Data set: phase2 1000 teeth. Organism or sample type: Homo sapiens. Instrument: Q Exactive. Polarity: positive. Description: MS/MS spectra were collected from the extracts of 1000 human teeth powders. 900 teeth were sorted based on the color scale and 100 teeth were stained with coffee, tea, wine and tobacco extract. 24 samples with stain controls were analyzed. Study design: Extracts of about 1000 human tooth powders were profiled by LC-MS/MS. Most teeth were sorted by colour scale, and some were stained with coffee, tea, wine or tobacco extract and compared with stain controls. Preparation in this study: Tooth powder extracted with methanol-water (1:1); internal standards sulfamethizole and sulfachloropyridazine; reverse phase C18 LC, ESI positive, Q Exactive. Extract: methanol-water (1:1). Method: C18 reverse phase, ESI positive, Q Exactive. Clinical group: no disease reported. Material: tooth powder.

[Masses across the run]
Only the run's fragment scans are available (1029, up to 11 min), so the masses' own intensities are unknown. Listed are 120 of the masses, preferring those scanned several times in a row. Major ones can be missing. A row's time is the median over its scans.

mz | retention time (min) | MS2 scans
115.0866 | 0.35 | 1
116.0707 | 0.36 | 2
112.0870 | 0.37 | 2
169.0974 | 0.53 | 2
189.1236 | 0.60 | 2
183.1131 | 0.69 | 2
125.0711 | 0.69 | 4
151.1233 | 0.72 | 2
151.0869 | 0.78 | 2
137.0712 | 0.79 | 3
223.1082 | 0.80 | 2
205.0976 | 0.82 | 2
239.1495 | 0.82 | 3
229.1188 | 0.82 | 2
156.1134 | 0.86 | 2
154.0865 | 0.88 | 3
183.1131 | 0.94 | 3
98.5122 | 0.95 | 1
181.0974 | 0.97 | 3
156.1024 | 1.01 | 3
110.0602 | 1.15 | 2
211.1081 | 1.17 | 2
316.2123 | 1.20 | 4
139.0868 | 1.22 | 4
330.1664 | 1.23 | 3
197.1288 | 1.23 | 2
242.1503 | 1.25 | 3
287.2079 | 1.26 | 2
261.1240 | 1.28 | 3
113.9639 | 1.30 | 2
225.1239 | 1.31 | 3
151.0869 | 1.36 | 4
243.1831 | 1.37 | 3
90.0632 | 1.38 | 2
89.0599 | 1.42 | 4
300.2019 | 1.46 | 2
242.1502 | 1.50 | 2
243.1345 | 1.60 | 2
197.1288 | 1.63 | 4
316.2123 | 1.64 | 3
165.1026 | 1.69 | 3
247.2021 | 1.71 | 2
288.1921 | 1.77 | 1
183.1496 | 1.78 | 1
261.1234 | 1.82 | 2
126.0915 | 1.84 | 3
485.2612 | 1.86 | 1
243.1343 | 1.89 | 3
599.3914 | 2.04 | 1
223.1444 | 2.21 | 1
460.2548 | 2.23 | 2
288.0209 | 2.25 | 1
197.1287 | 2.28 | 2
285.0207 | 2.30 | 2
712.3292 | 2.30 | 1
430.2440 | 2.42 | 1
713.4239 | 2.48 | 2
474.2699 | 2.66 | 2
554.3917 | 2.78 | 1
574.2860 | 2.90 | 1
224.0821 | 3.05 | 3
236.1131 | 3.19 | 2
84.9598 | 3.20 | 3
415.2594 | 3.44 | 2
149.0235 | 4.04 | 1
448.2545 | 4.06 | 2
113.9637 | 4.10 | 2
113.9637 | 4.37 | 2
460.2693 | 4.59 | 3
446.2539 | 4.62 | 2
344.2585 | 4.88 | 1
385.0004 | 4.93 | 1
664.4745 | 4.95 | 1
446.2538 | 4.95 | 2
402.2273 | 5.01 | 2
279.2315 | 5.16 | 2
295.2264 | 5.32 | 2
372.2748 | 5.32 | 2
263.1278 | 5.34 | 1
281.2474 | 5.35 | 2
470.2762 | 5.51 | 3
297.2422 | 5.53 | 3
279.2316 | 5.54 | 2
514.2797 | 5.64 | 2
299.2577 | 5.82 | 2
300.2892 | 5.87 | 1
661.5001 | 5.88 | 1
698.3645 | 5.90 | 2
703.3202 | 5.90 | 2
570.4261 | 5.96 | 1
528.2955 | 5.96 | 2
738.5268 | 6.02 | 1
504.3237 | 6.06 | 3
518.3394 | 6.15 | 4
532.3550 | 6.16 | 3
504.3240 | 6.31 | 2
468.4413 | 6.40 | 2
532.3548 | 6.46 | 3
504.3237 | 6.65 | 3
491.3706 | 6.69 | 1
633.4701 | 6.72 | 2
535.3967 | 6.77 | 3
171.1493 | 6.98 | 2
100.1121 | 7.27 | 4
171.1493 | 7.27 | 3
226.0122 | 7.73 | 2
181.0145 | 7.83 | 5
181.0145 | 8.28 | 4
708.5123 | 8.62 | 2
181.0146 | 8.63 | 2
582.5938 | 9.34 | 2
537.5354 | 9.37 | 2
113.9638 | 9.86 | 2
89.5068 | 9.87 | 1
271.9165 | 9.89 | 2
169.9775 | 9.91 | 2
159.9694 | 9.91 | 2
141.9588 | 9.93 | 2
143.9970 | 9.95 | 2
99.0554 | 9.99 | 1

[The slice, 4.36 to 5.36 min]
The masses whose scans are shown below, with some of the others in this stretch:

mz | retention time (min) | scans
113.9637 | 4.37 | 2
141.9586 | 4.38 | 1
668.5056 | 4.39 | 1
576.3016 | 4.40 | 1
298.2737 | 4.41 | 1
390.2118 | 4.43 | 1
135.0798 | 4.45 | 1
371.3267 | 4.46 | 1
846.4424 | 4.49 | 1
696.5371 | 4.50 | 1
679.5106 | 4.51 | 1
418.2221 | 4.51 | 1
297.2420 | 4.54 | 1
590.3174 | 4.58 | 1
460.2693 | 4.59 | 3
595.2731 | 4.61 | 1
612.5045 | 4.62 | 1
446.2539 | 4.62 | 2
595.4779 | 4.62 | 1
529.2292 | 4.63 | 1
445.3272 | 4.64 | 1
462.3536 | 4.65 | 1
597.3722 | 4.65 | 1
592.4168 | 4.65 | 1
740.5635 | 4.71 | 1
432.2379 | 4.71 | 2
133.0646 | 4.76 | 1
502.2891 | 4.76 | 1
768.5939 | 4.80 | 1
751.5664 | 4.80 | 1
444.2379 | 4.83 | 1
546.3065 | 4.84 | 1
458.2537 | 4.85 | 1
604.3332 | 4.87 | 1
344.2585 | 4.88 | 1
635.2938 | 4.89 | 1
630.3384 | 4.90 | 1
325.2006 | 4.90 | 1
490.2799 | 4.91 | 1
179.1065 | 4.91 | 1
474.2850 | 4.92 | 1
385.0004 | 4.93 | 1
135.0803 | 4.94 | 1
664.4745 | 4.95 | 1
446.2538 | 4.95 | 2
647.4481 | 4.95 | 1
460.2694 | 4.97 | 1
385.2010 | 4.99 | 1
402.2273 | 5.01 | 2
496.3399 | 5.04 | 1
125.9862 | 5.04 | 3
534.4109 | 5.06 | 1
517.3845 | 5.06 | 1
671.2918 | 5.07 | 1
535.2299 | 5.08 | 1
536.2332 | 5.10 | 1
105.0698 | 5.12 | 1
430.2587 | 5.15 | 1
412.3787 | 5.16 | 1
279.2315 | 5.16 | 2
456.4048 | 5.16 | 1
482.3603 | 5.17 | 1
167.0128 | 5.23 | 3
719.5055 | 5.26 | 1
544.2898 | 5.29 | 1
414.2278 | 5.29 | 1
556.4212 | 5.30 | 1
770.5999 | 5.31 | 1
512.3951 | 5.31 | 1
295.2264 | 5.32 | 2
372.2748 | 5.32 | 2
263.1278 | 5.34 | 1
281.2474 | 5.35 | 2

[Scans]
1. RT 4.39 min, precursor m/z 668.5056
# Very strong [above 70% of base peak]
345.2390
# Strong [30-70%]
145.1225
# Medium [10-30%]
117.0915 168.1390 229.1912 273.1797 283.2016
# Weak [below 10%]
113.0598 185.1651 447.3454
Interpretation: Small ions: 168.1390 C10H18NO+, 117.0915 C6H13O2+.

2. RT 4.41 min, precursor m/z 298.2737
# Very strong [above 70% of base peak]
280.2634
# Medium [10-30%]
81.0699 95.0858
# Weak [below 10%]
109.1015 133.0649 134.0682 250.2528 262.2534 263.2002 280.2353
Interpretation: Ion C18H36NO2+, likely [M+H]+ of C18H35NO2; structure open.
Peak formulas, by exact mass: 81.0699: C6H9+; 95.0858: C7H11+; 109.1015: C8H13+; 250.2528: C17H32N+ loss of CH4O2; 262.2534: C18H32N+ loss of 2 H2O; 280.2634: C18H34NO+ loss of H2O

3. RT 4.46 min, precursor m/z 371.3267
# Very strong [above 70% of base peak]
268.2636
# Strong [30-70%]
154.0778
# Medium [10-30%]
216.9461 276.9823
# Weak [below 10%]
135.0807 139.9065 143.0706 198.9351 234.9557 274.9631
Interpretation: Ion formula C21H43N2O3+; adduct and structure open.
Peak formulas, by exact mass: 135.0807: C9H11O+; 143.0706: C7H11O3+; 268.2636: C17H34NO+

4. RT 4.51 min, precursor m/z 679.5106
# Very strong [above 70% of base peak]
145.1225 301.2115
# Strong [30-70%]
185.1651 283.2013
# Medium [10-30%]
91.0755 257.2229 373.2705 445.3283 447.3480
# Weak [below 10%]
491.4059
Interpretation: Small ions: 91.0755 C4H11O2+. Formula candidates: C35H71N2O10+ 0.34.

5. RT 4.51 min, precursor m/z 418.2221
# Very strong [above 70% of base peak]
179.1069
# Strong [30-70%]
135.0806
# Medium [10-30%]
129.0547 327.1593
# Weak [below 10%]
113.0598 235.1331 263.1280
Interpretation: Ion C23H32NO6+, likely [M+NH4]+ of C23H28O6; structure open. Likely class: Benzene and substituted derivatives.
Peak formulas, by exact mass: 113.0598: C6H9O2+; 129.0547: C6H9O3+; 135.0806: C9H11O+; 179.1069: C11H15O2+; 235.1331: C14H19O3+; 263.1280: C15H19O4+; 327.1593: C20H23O4+ loss of C3H9NO2

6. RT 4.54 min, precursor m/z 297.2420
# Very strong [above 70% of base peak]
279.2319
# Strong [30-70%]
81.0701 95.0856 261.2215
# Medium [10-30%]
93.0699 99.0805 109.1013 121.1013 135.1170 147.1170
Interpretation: Ion formula C18H33O3+; adduct and structure open.
Peak formulas, by exact mass: 81.0701: C6H9+; 93.0699: C7H9+; 95.0856: C7H11+; 99.0805: C6H11O+; 109.1013: C8H13+; 121.1013: C9H13+; 135.1170: C10H15+; 147.1170: C11H15+; 261.2215: C18H29O+ loss of 2 H2O; 279.2319: C18H31O2+ loss of H2O

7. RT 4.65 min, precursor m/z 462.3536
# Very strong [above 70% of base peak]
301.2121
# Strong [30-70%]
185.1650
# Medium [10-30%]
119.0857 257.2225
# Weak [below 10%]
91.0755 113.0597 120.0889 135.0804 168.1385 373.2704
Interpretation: Small ions: 119.0857 C9H11+, 91.0755 C4H11O2+. Formula candidates: C23H48N3O6+ 0.41.

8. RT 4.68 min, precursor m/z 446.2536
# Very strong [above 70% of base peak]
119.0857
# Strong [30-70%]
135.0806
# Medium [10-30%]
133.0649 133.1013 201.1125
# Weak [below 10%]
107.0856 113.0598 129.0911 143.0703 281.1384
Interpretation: Ion C25H36NO6+, likely [M+NH4]+ of C25H32O6; structure open.
Peak formulas, by exact mass: 107.0856: C8H11+; 113.0598: C6H9O2+; 119.0857: C9H11+; 129.0911: C7H13O2+; 133.0649: C9H9O+; 133.1013: C10H13+; 135.0806: C9H11O+; 143.0703: C7H11O3+; 201.1125: C10H17O4+; 281.1384: C15H21O5+
Candidates for C25H32O6 [M+NH4]+, with the chance of each: Cc1ccc(C2OC3COC(c4ccc(C(C)C)cc4)OC3C(C(O)CO)O2)cc1C 0.19; Cc1ccc(C2OCC3OC(c4ccc(C(C)C)cc4)OC(C(O)CO)C3O2)cc1C 0.10; Cc1ccc(C2OC(C(O)CO)C3OC(c4ccc(C)c(C)c4)OC(C)C3O2)cc1C 0.05; none of these 0.66

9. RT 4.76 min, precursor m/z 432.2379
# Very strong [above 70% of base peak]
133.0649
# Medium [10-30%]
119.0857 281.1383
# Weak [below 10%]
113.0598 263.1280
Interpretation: Ion C24H34NO6+, likely [M+NH4]+ of C24H30O6; structure open. Likely class: Benzene and substituted derivatives.
Peak formulas, by exact mass: 113.0598: C6H9O2+; 119.0857: C9H11+; 133.0649: C9H9O+; 263.1280: C15H19O4+; 281.1383: C15H21O5+
Candidates for C24H30O6 [M+NH4]+, with the chance of each: Dimethyldibenzylidene sorbitol, Cc1ccc(C2OC3COC(c4ccc(C)c(C)c4)OC3C(C(O)CO)O2)cc1C 0.22; Cc1ccc(C2OCC(C(O)C(O)C3COC(c4ccc(C)c(C)c4)O3)O2)cc1C 0.07; CCc1ccc(C2OC3COC(c4ccc(CC)cc4)OC3C(C(O)CO)O2)cc1 0.06; Cc1cc(C)cc(C2OC3COC(c4cc(C)cc(C)c4)OC3C(C(O)CO)O2)c1 0.05; none of these 0.60

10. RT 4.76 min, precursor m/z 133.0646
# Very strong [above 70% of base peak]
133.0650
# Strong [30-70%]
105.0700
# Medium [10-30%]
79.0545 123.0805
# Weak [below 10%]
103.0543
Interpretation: Ion formula C9H9O+; adduct and structure open. Likely class: Benzene and substituted derivatives.
Peak formulas, by exact mass: 79.0545: C6H7+ loss of C3H2O; 103.0543: C8H7+ loss of CH2O; 105.0700: C8H9+ loss of CO; 133.0650: C9H9O+ (precursor)

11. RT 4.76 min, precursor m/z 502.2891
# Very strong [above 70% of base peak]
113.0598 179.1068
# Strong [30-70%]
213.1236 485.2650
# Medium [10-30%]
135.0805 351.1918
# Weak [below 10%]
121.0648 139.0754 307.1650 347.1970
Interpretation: Ion formula C27H40N3O6+; adduct and structure open. Likely class: Benzene and substituted derivatives.
Peak formulas, by exact mass: 113.0598: C6H9O2+; 135.0805: C9H11O+; 139.0754: C8H11O2+; 179.1068: C11H15O2+; 213.1236: C10H17N2O3+; 307.1650: C16H23N2O4+; 347.1970: C19H27N2O4+; 351.1918: C18H27N2O5+; 485.2650: C27H37N2O6+ loss of NH3

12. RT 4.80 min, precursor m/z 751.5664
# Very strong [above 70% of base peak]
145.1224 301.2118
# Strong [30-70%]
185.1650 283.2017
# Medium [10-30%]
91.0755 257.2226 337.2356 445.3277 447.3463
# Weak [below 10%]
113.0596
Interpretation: Small ions: 91.0755 C4H11O2+.

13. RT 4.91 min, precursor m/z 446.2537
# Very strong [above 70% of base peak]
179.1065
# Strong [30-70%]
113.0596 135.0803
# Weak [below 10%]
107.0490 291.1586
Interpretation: Ion C25H36NO6+, likely [M+NH4]+ of C25H32O6; structure open. Likely class: Benzene and substituted derivatives.
Peak formulas, by exact mass: 113.0596: C6H9O2+; 135.0803: C9H11O+; 179.1065: C11H15O2+; 291.1586: C17H23O4+
Candidates for C25H32O6 [M+NH4]+, with the chance of each: C=C(C)C(=O)OCCOCCOc1ccc(C(C)(C)c2ccc(OCCO)cc2)cc1 0.46; none of these 0.54

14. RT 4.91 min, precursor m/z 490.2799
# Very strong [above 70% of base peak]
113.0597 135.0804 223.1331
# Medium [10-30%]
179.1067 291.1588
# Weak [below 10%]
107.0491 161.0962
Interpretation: Ion C27H40NO7+, likely [M+NH4]+ of C27H36O7; structure open. Likely class: Benzene and substituted derivatives.
Peak formulas, by exact mass: 107.0491: C7H7O+; 113.0597: C6H9O2+; 135.0804: C9H11O+; 161.0962: C11H13O+; 179.1067: C11H15O2+; 223.1331: C13H19O3+; 291.1588: C17H23O4+

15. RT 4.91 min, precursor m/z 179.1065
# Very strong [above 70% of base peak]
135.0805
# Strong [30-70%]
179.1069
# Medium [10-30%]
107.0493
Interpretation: Ion formula C11H15O2+; adduct and structure open. May be an in-source fragment.
Peak formulas, by exact mass: 107.0493: C7H7O+ loss of C4H8O; 135.0805: C9H11O+ loss of C2H4O; 179.1069: C11H15O2+ (precursor)

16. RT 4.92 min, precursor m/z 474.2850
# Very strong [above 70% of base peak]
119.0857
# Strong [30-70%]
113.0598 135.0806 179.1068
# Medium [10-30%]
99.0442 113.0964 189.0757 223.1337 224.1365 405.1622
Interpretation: Ion C27H40NO6+, likely [M+NH4]+ of C27H36O6; structure open. Likely class: Benzene and substituted derivatives.
Peak formulas, by exact mass: 99.0442: C5H7O2+; 113.0598: C6H9O2+; 113.0964: C7H13O+; 119.0857: C9H11+; 135.0806: C9H11O+; 179.1068: C11H15O2+; 189.0757: C8H13O5+; 223.1337: C13H19O3+

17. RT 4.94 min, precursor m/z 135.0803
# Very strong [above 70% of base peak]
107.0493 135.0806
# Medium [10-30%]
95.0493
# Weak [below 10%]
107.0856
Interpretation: Ion formula C9H11O+; adduct and structure open.
Peak formulas, by exact mass: 95.0493: C6H7O+ loss of C3H4; 107.0493: C7H7O+ loss of C2H4; 107.0856: C8H11+ loss of CO; 135.0806: C9H11O+ (precursor)

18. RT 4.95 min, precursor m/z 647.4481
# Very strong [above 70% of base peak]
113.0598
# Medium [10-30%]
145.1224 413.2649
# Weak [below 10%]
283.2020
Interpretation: Ion formula probably C36H64NaO8+. This ion alone may not settle the call.
Peak formulas, by exact mass: 113.0598: C6H9O2+; 145.1224: C8H17O2+; 413.2649: C24H38NaO4+

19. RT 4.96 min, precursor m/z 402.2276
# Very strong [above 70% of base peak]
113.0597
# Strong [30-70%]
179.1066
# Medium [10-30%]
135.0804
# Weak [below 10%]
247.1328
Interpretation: Ion C23H32NO5+, likely [M+NH4]+ of C23H28O5; structure open. Likely class: Benzene and substituted derivatives.
Peak formulas, by exact mass: 113.0597: C6H9O2+; 135.0804: C9H11O+; 179.1066: C11H15O2+
Candidates for C23H28O5 [M+NH4]+, with the chance of each: C=C(C)C(=O)OCCOc1ccc(C(C)(C)c2ccc(OCCO)cc2)cc1 (in silico) 0.20; none of these 0.80

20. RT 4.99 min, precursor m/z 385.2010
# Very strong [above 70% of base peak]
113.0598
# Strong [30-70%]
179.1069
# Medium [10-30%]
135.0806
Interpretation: Comes out with scan 19, and the two masses fit one molecule, C23H28O5, as [M+NH4]+ there and [M+H]+ here. That would make the ion C23H29O5+.
Peak formulas, by exact mass: 113.0598: C6H9O2+; 135.0806: C9H11O+; 179.1069: C11H15O2+
Candidates for C23H28O5 [M+H]+, with the chance of each: C=C(C)C(=O)OCCOc1ccc(C(C)(C)c2ccc(OCCO)cc2)cc1 (in silico) 0.19; none of these 0.81

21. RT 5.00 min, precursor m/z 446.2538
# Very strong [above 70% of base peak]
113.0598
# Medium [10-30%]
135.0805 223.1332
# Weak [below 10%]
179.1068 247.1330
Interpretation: Ion C25H36NO6+, likely [M+NH4]+ of C25H32O6; structure open. Likely class: Benzene and substituted derivatives.
Peak formulas, by exact mass: 113.0598: C6H9O2+; 135.0805: C9H11O+; 223.1332: C13H19O3+; 247.1330: C15H19O3+
Candidates for C25H32O6 [M+NH4]+, with the chance of each: C=C(C)C(=O)OCCOCCOc1ccc(C(C)(C)c2ccc(OCCO)cc2)cc1 0.46; none of these 0.54

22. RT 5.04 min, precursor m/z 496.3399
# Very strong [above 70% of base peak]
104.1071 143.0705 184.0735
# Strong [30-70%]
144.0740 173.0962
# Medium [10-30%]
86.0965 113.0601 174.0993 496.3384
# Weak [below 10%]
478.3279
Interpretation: Fragments are those of a lysophosphatidylcholine. Mass fits LPC 16:0, C24H50NO7P, as [M+H]+.
Peak formulas, by exact mass: 86.0965: C5H12N+; 104.1071: C5H14NO+; 113.0601: C6H9O2+; 143.0705: C7H11O3+; 173.0962: C12H13O+; 184.0735: C5H15NO4P+; 478.3279: C24H49NO6P+ loss of H2O; 496.3384: C24H51NO7P+ (precursor)

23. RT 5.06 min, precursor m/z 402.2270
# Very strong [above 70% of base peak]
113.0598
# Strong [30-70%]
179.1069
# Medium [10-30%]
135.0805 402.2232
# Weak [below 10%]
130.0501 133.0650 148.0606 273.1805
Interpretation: Ion C23H32NO5+, likely [M+NH4]+ of C23H28O5; structure open. Likely class: Benzene and substituted derivatives.
Peak formulas, by exact mass: 113.0598: C6H9O2+; 133.0650: C9H9O+; 135.0805: C9H11O+; 179.1069: C11H15O2+
Candidates for C23H28O5 [M+NH4]+, with the chance of each: C=C(C)C(=O)OCCOc1ccc(C(C)(C)c2ccc(OCCO)cc2)cc1 (in silico) 0.20; none of these 0.80

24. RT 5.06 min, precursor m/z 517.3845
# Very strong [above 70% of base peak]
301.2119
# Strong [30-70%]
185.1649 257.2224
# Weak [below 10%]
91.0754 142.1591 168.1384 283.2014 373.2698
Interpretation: Small ions: 142.1591 C9H20N+, 91.0754 C4H11O2+. Formula candidates: C27H53N2O7+ 0.50.

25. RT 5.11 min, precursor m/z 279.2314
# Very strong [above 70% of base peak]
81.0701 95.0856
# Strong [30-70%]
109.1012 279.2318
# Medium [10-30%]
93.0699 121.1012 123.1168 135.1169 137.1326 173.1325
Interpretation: FA 18:3, C18H30O2, [M+H]+ (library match). Belongs to fatty acid.
Peak formulas, by exact mass: 81.0701: C6H9+; 93.0699: C7H9+; 95.0856: C7H11+; 109.1012: C8H13+; 121.1012: C9H13+; 123.1168: C9H15+; 135.1169: C10H15+; 137.1326: C10H17+; 279.2318: C18H31O2+ (precursor)

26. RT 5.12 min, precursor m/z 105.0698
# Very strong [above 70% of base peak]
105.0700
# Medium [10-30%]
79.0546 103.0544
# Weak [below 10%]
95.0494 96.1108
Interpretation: Ion formula C8H9+; adduct and structure open.
Peak formulas, by exact mass: 79.0546: C6H7+ loss of C2H2; 105.0700: C8H9+ (precursor)

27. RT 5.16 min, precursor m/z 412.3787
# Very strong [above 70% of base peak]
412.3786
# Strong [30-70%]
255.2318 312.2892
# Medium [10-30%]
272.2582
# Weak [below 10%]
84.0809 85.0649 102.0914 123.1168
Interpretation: Ion C25H50NO3+, likely [M+H]+ of C25H49NO3; structure open. Likely class: Fatty Acyls.
Peak formulas, by exact mass: 85.0649: C5H9O+; 102.0914: C5H12NO+; 123.1168: C9H15+; 255.2318: C16H31O2+; 272.2582: C16H34NO2+; 312.2892: C19H38NO2+; 412.3786: C25H50NO3+ (precursor)
Candidates for C25H49NO3 [M+H]+, with the chance of each: CCCCCCCCCCCCCC(=O)OCCN1C(C)(C)CC(O)CC1(C)C (in silico) 0.18; none of these 0.82

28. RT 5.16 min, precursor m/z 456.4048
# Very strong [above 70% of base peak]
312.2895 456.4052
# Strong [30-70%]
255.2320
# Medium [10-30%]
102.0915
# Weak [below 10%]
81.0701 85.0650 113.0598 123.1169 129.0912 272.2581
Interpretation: Ion formula C27H54NO4+; adduct and structure open. Likely class: Fatty Acyls.
Peak formulas, by exact mass: 81.0701: C6H9+; 85.0650: C5H9O+; 102.0915: C5H12NO+; 113.0598: C6H9O2+; 123.1169: C9H15+; 129.0912: C7H13O2+; 255.2320: C16H31O2+; 272.2581: C16H34NO2+; 312.2895: C19H38NO2+; 456.4052: C27H54NO4+ (precursor)

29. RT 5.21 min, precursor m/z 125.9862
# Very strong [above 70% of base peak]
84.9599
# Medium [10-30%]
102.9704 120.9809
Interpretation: Reads as calcium adduct ion (CaC3H4NO2+).

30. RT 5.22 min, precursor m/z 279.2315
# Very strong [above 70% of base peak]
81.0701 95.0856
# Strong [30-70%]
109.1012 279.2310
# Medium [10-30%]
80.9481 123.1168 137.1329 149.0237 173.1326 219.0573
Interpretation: Likely the lipid FA 18:3 (C18H30O2, [M+H]+).
Peak formulas, by exact mass: 81.0701: C6H9+; 95.0856: C7H11+; 109.1012: C8H13+; 123.1168: C9H15+; 137.1329: C10H17+; 279.2310: C18H31O2+ (precursor)

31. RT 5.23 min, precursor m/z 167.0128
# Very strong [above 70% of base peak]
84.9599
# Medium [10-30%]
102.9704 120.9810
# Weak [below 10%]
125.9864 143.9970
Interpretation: Reads as inorganic or metal-containing ion.

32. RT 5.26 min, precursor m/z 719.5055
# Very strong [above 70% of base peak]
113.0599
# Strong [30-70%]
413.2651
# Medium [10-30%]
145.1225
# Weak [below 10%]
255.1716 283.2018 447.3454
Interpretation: Formula candidates: C37H71N2O11+ 0.14.

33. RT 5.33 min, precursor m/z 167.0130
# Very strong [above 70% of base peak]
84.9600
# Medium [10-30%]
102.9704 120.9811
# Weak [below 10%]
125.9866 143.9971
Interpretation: Reads as inorganic or metal-containing ion.

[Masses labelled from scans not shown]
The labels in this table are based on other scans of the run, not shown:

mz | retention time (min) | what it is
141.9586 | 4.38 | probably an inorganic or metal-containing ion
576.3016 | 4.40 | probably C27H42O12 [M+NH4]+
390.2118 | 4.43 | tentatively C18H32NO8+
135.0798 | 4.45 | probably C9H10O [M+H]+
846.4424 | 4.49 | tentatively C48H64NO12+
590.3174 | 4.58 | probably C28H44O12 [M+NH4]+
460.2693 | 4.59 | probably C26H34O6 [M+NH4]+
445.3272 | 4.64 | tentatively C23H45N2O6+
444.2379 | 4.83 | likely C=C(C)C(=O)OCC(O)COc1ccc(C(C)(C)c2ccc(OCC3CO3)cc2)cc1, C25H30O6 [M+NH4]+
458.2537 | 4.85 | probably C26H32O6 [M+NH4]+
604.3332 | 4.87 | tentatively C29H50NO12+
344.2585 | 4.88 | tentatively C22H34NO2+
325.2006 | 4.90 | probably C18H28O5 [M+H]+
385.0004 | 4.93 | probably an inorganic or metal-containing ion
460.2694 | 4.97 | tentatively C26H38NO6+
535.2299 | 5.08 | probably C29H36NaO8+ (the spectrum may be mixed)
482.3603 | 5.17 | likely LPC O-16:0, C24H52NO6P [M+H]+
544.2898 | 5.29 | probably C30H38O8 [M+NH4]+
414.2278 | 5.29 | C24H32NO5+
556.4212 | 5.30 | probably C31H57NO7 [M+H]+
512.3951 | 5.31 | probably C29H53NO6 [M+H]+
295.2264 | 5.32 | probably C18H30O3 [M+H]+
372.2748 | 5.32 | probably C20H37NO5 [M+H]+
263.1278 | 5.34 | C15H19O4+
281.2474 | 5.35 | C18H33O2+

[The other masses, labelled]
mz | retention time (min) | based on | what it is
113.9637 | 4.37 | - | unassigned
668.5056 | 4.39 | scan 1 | unassigned
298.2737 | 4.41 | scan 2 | probably C18H35NO2 [M+H]+
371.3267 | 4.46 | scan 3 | C21H43N2O3+
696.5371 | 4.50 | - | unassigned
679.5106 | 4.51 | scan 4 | unassigned
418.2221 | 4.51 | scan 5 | probably C23H28O6 [M+NH4]+
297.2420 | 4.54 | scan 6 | C18H33O3+
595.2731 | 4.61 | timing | probably [M+Na]+ of the molecule that gives 590.3174 (C28H44O12)
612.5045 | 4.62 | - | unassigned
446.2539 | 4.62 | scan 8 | probably C25H32O6 [M+NH4]+
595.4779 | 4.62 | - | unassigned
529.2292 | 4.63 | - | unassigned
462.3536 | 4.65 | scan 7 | unassigned
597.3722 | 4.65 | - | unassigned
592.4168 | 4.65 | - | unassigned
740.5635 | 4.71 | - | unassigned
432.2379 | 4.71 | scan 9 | probably C24H30O6 [M+NH4]+
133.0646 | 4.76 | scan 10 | C9H9O+
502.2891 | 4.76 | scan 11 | C27H40N3O6+
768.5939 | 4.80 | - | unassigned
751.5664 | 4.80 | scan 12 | unassigned
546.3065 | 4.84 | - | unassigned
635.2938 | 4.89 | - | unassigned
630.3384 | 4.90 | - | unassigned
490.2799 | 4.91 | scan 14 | probably C27H36O7 [M+NH4]+
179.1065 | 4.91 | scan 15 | C11H15O2+
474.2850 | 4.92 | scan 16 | probably C27H36O6 [M+NH4]+
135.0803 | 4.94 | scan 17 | C9H11O+
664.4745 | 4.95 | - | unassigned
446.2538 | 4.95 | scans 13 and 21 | probably C25H32O6 [M+NH4]+
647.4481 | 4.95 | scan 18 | tentatively C36H64NaO8+
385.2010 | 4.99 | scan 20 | probably C23H28O5 [M+H]+
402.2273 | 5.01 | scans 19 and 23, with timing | probably [M+NH4]+ of the molecule that gives 385.2010 (C23H28O5)
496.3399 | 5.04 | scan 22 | LPC 16:0, C24H50NO7P [M+H]+
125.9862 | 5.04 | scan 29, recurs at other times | probably a calcium adduct ion (perhaps background, or a peak's tail)
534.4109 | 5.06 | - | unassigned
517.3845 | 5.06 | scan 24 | unassigned
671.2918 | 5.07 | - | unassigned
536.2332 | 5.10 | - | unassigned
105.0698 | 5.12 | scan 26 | C8H9+
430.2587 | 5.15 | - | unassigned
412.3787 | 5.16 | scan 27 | probably C25H49NO3 [M+H]+
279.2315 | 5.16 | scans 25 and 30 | putatively FA 18:3, C18H30O2 [M+H]+
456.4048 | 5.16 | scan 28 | C27H54NO4+
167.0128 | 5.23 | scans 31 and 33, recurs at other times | probably an inorganic or metal-containing ion (perhaps background, or a peak's tail)
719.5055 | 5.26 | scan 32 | unassigned
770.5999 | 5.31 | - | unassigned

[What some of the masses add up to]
- At 4.58 min, 2 masses probably come from one molecule, C28H44O12: 590.3174 [M+NH4]+ and 595.2731 [M+Na]+.
- At 4.99 min, 2 masses probably come from one molecule, C23H28O5: 385.2010 [M+H]+ and 402.2273 [M+NH4]+.